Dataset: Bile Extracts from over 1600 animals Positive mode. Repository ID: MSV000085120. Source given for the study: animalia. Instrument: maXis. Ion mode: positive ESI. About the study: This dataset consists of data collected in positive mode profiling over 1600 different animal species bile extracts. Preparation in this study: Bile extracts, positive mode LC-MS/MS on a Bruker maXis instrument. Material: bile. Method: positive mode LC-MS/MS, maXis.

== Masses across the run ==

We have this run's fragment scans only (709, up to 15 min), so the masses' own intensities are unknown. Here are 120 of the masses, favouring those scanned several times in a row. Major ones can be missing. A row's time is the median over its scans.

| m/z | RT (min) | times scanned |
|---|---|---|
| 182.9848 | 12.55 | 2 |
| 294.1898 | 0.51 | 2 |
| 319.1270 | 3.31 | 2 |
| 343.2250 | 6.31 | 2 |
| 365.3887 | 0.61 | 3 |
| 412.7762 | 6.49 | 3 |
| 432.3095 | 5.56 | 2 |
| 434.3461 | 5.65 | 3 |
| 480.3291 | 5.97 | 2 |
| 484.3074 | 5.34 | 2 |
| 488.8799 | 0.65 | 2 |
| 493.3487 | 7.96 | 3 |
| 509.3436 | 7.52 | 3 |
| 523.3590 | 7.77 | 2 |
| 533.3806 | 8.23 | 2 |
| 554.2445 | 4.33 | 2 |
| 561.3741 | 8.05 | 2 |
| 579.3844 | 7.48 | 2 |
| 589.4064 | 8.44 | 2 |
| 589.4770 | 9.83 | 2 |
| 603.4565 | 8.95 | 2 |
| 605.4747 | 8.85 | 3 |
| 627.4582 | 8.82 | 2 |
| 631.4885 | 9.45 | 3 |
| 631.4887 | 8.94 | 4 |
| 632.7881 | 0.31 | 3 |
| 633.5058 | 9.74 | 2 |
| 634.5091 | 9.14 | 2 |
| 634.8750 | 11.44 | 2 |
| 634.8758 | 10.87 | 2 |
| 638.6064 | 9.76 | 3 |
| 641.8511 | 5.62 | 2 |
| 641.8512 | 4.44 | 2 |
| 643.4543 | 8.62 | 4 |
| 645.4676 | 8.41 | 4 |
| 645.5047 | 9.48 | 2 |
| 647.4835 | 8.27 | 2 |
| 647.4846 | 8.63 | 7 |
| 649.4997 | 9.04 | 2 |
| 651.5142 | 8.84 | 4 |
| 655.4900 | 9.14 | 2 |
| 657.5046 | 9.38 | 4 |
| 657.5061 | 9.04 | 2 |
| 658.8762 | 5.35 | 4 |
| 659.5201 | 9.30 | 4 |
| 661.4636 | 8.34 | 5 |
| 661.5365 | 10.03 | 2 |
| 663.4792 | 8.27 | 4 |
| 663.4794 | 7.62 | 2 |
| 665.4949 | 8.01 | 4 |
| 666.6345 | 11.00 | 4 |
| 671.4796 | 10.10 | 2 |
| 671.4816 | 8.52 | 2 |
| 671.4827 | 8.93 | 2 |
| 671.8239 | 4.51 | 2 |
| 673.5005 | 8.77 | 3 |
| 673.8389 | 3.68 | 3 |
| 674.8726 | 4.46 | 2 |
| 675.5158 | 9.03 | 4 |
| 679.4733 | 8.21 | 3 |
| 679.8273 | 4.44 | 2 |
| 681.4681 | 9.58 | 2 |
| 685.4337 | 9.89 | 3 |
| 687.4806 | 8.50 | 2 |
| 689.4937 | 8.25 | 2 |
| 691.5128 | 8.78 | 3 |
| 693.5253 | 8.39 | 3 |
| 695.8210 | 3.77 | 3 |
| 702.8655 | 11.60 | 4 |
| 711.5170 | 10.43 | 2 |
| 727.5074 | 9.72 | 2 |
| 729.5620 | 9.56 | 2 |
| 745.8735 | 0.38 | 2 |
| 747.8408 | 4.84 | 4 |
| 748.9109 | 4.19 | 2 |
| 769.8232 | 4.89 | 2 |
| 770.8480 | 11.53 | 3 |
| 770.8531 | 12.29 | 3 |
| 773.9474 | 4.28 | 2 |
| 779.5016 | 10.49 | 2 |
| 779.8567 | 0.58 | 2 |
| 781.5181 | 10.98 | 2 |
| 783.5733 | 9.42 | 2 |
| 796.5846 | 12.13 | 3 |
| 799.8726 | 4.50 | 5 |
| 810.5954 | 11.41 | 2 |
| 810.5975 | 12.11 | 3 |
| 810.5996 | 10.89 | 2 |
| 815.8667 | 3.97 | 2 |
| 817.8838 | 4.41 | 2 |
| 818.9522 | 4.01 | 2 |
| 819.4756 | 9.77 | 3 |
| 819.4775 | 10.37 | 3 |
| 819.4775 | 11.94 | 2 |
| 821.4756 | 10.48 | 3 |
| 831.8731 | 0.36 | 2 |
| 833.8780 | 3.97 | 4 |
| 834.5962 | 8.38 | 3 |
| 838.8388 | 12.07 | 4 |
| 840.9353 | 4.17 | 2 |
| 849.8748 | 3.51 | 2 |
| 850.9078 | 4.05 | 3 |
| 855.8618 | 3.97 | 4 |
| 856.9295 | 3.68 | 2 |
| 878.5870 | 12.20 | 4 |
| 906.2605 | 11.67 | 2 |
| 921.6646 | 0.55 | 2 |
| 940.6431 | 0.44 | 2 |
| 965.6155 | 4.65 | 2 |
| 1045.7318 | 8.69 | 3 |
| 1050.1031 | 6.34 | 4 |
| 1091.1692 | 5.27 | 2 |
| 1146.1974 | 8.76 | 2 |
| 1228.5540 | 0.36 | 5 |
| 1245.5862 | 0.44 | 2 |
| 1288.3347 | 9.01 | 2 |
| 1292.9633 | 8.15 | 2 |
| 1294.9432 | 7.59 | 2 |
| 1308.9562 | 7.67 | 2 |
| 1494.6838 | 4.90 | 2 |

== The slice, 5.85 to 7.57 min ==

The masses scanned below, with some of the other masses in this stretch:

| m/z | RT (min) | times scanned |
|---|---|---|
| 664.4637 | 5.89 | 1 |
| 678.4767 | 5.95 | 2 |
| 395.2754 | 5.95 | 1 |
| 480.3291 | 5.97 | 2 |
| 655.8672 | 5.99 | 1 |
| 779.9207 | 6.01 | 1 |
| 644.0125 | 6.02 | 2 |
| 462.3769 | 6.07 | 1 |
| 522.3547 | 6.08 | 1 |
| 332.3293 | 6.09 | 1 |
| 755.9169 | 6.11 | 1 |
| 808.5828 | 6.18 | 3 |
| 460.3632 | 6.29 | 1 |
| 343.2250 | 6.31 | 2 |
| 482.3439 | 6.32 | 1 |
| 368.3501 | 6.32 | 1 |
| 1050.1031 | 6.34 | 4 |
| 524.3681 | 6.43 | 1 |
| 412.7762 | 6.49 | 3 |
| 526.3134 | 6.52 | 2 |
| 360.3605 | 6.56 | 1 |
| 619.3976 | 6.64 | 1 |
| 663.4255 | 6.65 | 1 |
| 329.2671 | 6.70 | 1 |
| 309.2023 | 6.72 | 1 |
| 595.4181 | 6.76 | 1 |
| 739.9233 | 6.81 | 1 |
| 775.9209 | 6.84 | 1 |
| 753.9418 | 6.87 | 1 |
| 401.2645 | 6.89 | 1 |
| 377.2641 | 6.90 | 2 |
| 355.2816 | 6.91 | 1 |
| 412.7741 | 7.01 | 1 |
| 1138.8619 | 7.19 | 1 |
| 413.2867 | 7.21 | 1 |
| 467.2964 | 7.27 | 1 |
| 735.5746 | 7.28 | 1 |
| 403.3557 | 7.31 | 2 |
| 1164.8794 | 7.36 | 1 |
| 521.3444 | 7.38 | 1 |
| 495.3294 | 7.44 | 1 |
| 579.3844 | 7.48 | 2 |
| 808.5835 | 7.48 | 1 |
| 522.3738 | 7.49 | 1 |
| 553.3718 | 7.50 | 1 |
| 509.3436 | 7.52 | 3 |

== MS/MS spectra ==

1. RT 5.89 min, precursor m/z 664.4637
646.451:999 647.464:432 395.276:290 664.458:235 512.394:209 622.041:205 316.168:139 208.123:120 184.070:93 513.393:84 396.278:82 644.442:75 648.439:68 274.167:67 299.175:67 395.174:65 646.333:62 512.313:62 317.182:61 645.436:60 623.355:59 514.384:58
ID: Mass differences fit H2O to 646.451. Candidate ion formulas, none certain: C40H62N3O5+, score 0.12. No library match.

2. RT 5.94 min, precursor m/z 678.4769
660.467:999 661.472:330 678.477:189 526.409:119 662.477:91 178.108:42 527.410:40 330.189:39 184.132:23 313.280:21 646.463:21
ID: Mass differences fit H2O to 660.467. Formula: undetermined. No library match.

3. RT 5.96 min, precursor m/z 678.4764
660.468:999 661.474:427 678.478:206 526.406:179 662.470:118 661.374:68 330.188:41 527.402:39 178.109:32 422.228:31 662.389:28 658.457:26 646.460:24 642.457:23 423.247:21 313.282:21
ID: Mass differences fit H2O to 660.468. Formula: undetermined. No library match.

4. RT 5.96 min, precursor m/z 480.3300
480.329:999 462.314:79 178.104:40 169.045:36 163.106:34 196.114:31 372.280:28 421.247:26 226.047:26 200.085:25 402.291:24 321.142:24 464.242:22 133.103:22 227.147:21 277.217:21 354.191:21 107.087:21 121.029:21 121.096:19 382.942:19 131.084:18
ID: Fragments with one fitting formula: 121.096 C4H13N2O2+, 107.087 C8H11+. Formula: undetermined. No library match.

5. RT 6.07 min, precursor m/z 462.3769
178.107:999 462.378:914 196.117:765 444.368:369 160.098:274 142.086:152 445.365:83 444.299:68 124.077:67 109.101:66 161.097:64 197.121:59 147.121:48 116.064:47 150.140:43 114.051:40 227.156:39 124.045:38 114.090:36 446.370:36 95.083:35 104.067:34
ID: C25H52NO6+; most likely C25H51NO6 as [M+H]+. No structure assigned. (p = 0.96).
Possible structures for C25H51NO6 [M+H]+ (probability): CCCCCCCCCCCCCCCCCC(=O)N(C)CC(O)C(O)C(O)C(O)CO, p=8% | other, p=92%
Peaks: 109.101: C8H13+ | 124.077: C7H10NO+ | 142.086: C7H12NO2+ | 160.098: C7H14NO3+ | 161.097: C11H13O+ | 178.107: C7H16NO4+ | 196.117: C7H18NO5+ | 444.368: C25H50NO5+ (loss of H2O) | 462.378: C25H52NO6+ (precursor)

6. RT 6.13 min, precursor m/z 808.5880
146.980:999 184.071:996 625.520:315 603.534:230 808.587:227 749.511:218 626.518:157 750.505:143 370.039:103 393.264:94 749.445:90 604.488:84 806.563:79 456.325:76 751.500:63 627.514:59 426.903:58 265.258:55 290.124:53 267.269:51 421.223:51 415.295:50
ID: Best ion formula, uncertain: C46H83NO8P+. (p = 0.85). Class: Glycerophospholipids. A better scan would help confirm this.
Peaks: 184.071: C5H15NO4P+ | 267.269: C18H35O+ | 393.264: C23H37O5+ | 456.325: C25H47NO4P+ | 603.534: C39H71O4+ | 749.511: C43H74O8P+ (loss of C3H9N) | 750.505: C42H73NO8P+ (loss of C4H10) | 808.587: C46H83NO8P+ (precursor)

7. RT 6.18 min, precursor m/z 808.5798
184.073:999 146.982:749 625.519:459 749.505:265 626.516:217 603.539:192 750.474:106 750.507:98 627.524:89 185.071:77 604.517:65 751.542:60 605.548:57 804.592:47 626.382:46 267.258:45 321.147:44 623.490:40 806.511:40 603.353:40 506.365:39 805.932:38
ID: Likely the lipid PC 38:5 (C46H82NO8P, [M+H]+). A better scan would help confirm this. (p = 0.79).
Peaks: 146.982: C4H4O4P+ | 605.548: C39H73O4+ | 626.382: C33H57NO8P+ | 749.505: C43H74O8P+ (loss of C3H9N)

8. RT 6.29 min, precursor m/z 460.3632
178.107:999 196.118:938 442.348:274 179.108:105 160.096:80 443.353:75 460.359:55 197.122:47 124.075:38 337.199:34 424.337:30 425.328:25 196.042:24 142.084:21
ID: C25H50NO6+; most likely C25H49NO6 as [M+H]+. No structure assigned. (p = 0.97).
Peaks: 160.096: C7H14NO3+ | 178.107: C7H16NO4+ | 196.118: C7H18NO5+ | 442.348: C25H48NO5+ (loss of H2O) | 460.359: C25H50NO6+ (precursor)

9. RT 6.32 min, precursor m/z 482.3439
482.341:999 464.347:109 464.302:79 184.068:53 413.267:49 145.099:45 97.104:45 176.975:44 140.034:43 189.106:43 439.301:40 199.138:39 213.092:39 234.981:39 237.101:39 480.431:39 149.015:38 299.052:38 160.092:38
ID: Elutes with scan 8, and the two masses fit one molecule, C25H49NO6, as [M+H]+ there and [M+Na]+ here. So this ion is probably C25H49NNaO6+.

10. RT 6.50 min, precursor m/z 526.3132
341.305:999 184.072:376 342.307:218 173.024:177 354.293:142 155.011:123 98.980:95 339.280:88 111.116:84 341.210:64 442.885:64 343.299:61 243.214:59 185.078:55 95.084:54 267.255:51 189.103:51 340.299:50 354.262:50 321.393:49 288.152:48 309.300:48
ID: Likely the lipid LPS 18:0 (C24H48NO9P, [M+H]+). (p = 0.76).
Peaks: 95.084: C7H11+ | 111.116: C8H15+ | 184.072: C5H15NO4P+ | 341.210: C15H34O6P+ | 341.305: C21H41O3+ | 354.262: C20H36NO4+

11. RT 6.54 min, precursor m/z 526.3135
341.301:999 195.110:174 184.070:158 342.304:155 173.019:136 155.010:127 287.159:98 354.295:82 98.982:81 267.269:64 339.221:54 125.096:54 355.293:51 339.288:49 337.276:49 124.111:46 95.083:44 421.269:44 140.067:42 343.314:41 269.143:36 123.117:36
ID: A weak lead: LPS 18:0, C24H48NO9P, [M+H]+. (p = 0.54).
Peaks: 95.083: C7H11+ | 124.111: C8H14N+ | 125.096: C8H13O+ | 155.010: C3H8O5P+ | 173.019: C3H10O6P+ | 267.269: C18H35O+ | 287.159: C11H28O6P+ | 337.276: C21H37O3+ | 339.288: C21H39O3+ | 341.301: C21H41O3+ | 421.269: C21H42O6P+

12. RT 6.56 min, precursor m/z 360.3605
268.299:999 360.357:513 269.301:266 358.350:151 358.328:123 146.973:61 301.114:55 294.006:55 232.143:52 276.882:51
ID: Tentatively Cetalkonium, CCCCCCCCCCCCCCCC[N+](C)(C)Cc1ccccc1 or a related isomer (C25H46N, [M]+). (p = 0.62).
Peaks: 268.299: C18H38N+ (loss of C7H8)

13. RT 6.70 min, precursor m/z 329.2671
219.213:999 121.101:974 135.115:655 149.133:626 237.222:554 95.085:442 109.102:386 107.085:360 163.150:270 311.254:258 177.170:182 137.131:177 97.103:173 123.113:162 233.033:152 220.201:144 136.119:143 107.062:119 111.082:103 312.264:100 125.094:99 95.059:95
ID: Ion formula C19H37O4+; adduct and structure open. (p = 1.00). Class: Glycerolipids.
Peaks: 95.085: C7H11+ | 107.085: C8H11+ | 109.102: C8H13+ | 111.082: C7H11O+ | 121.101: C9H13+ | 125.094: C8H13O+ | 137.131: C10H17+ | 149.133: C11H17+ | 237.222: C16H29O+ (loss of C3H8O3) | 311.254: C19H35O3+ (loss of H2O)

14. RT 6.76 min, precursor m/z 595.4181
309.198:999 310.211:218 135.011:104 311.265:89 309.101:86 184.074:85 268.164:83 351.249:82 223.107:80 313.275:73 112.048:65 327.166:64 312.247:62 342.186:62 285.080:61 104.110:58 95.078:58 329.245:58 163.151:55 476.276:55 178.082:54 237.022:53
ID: Best ion formula, uncertain: C32H60NaO8+. A better scan would help confirm this. Some main peaks are unassigned, so the spectrum may be mixed.

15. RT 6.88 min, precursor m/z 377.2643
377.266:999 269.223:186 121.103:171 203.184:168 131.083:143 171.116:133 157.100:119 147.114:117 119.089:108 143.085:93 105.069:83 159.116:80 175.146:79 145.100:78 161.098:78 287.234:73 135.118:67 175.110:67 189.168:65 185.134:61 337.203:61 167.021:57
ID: Likely the lipid MG 18:2 (C21H38O4, [M+Na]+). This ion alone may not settle the call. (p = 0.89).
Peaks: 105.069: C8H9+ | 135.118: C10H15+ | 143.085: C11H11+ | 171.116: C13H15+ | 185.134: C14H17+ | 377.266: C21H38NaO4+ (precursor)

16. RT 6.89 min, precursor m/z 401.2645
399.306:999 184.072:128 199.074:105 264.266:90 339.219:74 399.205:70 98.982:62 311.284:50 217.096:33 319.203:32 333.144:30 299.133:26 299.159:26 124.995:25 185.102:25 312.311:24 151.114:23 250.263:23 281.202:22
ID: Best ion formula, uncertain: C23H38NaO4+. A better scan would help confirm this. Some main peaks are unassigned, so the spectrum may be mixed.

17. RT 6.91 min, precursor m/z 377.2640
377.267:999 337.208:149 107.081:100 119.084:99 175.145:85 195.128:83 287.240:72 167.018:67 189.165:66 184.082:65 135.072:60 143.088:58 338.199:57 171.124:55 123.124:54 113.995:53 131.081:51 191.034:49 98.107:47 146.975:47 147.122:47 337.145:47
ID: Ion formula C21H38NaO4+; adduct and structure open. This ion alone may not settle the call.

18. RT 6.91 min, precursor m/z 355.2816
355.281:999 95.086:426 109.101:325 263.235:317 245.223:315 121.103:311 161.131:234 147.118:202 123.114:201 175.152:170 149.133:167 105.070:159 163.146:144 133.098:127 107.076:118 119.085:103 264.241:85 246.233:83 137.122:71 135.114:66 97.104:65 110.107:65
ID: Elutes with scan 15, and together they fit one molecule, C21H38O4, as [M+Na]+ there and [M+H]+ here. That would make the ion C21H39O4+.
Peaks: 95.086: C7H11+ | 105.070: C8H9+ | 109.101: C8H13+ | 119.085: C9H11+ | 121.103: C9H13+ | 147.118: C11H15+ | 149.133: C11H17+ | 161.131: C12H17+ | 163.146: C12H19+ | 245.223: C18H29+ | 263.235: C18H31O+ (loss of C3H8O3) | 355.281: C21H39O4+ (precursor)

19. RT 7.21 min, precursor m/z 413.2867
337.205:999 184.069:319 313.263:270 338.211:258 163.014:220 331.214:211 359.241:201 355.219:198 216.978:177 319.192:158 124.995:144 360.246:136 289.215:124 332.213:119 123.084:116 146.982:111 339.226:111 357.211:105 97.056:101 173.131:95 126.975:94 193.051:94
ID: Formula: undetermined. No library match.

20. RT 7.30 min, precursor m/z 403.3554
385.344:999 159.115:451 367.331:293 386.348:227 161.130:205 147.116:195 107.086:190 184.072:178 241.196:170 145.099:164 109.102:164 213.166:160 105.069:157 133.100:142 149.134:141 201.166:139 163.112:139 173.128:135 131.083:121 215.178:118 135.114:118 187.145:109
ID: C27H47O2+; most likely C27H46O2 as [M+H]+. No structure assigned. (p = 0.85).
Possible structures for C27H46O2 [M+H]+ (probability): CC(C)CCCC(C)C1CCC2C3CC4OC45CC(O)CCC5(C)C3CCC12C, p=14% | 4beta-hydroxy-cholesterol (LMST01010014), CC(C)CCCC(C)C1CCC2C3CC=C4C(O)C(O)CCC4(C)C3CCC12C, p=11% | CC(C)CCCC(C)C1CCC2C3CC(O)C4(C)CC(O)CCC4=C3CCC12C, p=8% | 5Alpha-Cholestan-3Beta-Ol-6-One, CC(C)CCCC(C)C1CCC2C3CC(=O)C4CC(O)CCC4(C)C3CCC12C, p=6% | CC(C)CCCC(C)C1CCC2C3CC=C4CC(O)CCC4(C)C3C(O)CC12C, p=5% | other, p=56%
Peaks: 105.069: C8H9+ | 107.086: C8H11+ | 109.102: C8H13+ | 133.100: C10H13+ | 147.116: C11H15+ | 149.134: C11H17+ | 159.115: C12H15+ | 163.112: C11H15O+ | 215.178: C16H23+ | 385.344: C27H45O+ (loss of H2O)

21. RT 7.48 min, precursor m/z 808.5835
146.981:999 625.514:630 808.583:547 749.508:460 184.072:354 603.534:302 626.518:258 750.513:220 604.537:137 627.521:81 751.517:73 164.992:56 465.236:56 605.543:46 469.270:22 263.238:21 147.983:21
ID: Ion formula C44H84NNaO8P+; adduct and structure open. (p = 0.95).
Peaks: 146.981: C2H5NaO4P+ | 164.992: C2H7NaO5P+ | 465.236: C23H39NaO6P+ | 749.508: C41H75NaO8P+ (loss of C3H9N) | 808.583: C44H84NNaO8P+ (precursor)

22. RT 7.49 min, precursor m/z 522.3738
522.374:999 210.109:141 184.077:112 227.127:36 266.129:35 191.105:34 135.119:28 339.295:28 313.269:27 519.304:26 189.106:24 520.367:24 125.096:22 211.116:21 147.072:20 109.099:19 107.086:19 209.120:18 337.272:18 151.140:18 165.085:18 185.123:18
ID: Fragments with one fitting formula: 107.086 C8H11+. Formula: undetermined. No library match.

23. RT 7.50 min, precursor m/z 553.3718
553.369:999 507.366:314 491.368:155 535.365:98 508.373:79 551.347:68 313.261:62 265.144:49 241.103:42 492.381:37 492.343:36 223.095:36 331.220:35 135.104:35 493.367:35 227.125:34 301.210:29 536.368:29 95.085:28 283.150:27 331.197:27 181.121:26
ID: Mass differences fit H2O to 535.365, CH2O2 to 507.366. Candidate ion formulas, none certain: C32H49N4O4+, score 0.25. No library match.

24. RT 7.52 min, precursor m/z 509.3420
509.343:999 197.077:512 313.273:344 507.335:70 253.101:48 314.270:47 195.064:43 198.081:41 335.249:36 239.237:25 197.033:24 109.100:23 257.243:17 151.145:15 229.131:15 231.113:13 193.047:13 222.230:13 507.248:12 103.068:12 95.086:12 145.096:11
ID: Best ion formula, uncertain: C27H50NaO7+.
Peaks: 109.100: C8H13+ | 197.077: C8H14NaO4+ | 239.237: C16H31O+ | 313.273: C19H37O3+ | 509.343: C27H50NaO7+ (precursor)

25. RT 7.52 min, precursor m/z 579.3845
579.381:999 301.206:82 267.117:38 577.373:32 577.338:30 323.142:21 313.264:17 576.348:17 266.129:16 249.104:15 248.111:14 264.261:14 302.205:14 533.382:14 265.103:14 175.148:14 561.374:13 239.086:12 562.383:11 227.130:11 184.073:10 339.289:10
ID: Mass differences fit H2O to 561.374, CH2O2 to 533.382. Formula: undetermined. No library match.

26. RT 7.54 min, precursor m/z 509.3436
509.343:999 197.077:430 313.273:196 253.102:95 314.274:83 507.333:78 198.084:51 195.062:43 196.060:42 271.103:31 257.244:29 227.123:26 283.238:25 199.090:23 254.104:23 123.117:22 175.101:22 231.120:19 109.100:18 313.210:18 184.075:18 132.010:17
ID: Best ion formula, uncertain: C27H50NaO7+.
Peaks: 123.117: C9H15+ | 195.062: C8H12NaO4+ | 197.077: C8H14NaO4+ | 227.123: C10H20NaO4+ | 313.273: C19H37O3+ | 509.343: C27H50NaO7+ (precursor)

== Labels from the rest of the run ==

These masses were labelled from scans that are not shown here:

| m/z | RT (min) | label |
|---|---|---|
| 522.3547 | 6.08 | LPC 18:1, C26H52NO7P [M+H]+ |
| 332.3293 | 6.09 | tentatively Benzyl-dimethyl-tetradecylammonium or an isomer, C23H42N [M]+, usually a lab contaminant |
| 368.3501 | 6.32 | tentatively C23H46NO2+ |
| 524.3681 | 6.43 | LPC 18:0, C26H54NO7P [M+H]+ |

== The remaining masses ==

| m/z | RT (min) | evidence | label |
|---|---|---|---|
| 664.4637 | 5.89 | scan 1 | not assigned |
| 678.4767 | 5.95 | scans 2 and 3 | not assigned |
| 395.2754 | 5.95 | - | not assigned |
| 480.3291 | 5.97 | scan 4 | not assigned |
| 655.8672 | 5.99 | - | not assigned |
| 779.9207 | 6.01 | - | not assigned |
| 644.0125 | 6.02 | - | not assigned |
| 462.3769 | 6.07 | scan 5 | probably C25H51NO6 [M+H]+ |
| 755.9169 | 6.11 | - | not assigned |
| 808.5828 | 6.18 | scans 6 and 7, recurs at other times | likely PC 38:5, C46H82NO8P [M+H]+ (perhaps background, or a peak's tail) |
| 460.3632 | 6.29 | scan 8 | probably C25H49NO6 [M+H]+ |
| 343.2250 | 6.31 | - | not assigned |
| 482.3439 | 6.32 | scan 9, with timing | probably [M+Na]+ of the molecule that gives 460.3632 (C25H49NO6) |
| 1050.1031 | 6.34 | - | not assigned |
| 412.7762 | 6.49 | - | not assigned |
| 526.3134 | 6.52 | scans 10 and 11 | likely LPS 18:0, C24H48NO9P [M+H]+ |
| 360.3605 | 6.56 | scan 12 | tentatively Cetalkonium or an isomer, C25H46N [M]+, usually a lab contaminant |
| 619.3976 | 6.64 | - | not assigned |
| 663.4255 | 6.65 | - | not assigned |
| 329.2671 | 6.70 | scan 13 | C19H37O4+ |
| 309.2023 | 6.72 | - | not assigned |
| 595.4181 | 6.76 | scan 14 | tentatively C32H60NaO8+ (the spectrum may be mixed) |
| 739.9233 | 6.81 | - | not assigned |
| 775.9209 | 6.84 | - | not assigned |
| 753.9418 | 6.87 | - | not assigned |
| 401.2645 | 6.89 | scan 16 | tentatively C23H38NaO4+ (the spectrum may be mixed) |
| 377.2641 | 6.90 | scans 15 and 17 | likely MG 18:2, C21H38O4 [M+Na]+ |
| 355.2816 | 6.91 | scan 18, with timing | probably [M+H]+ of the molecule that gives 377.2641 (likely MG 18:2) |
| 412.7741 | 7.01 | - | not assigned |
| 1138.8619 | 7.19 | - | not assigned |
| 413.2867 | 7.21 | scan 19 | not assigned |
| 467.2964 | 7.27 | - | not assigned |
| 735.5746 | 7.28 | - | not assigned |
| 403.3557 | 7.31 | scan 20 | probably C27H46O2 [M+H]+ |
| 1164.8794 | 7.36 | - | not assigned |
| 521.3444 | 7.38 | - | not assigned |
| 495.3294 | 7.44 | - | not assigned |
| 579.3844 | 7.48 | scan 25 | not assigned |
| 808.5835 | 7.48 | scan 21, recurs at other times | C44H84NNaO8P+ (perhaps background, or a peak's tail) |
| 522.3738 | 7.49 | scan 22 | not assigned |
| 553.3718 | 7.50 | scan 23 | not assigned |
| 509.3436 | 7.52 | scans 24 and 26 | tentatively C27H50NaO7+ |

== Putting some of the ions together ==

- At 6.29 min, 2 masses probably come from one molecule, C25H49NO6: 460.3632 [M+H]+ and 482.3439 [M+Na]+.
- At 6.90 min, 2 masses probably come from one molecule, likely MG 18:2 (C21H38O4): 377.2641 [M+Na]+ and 355.2816 [M+H]+.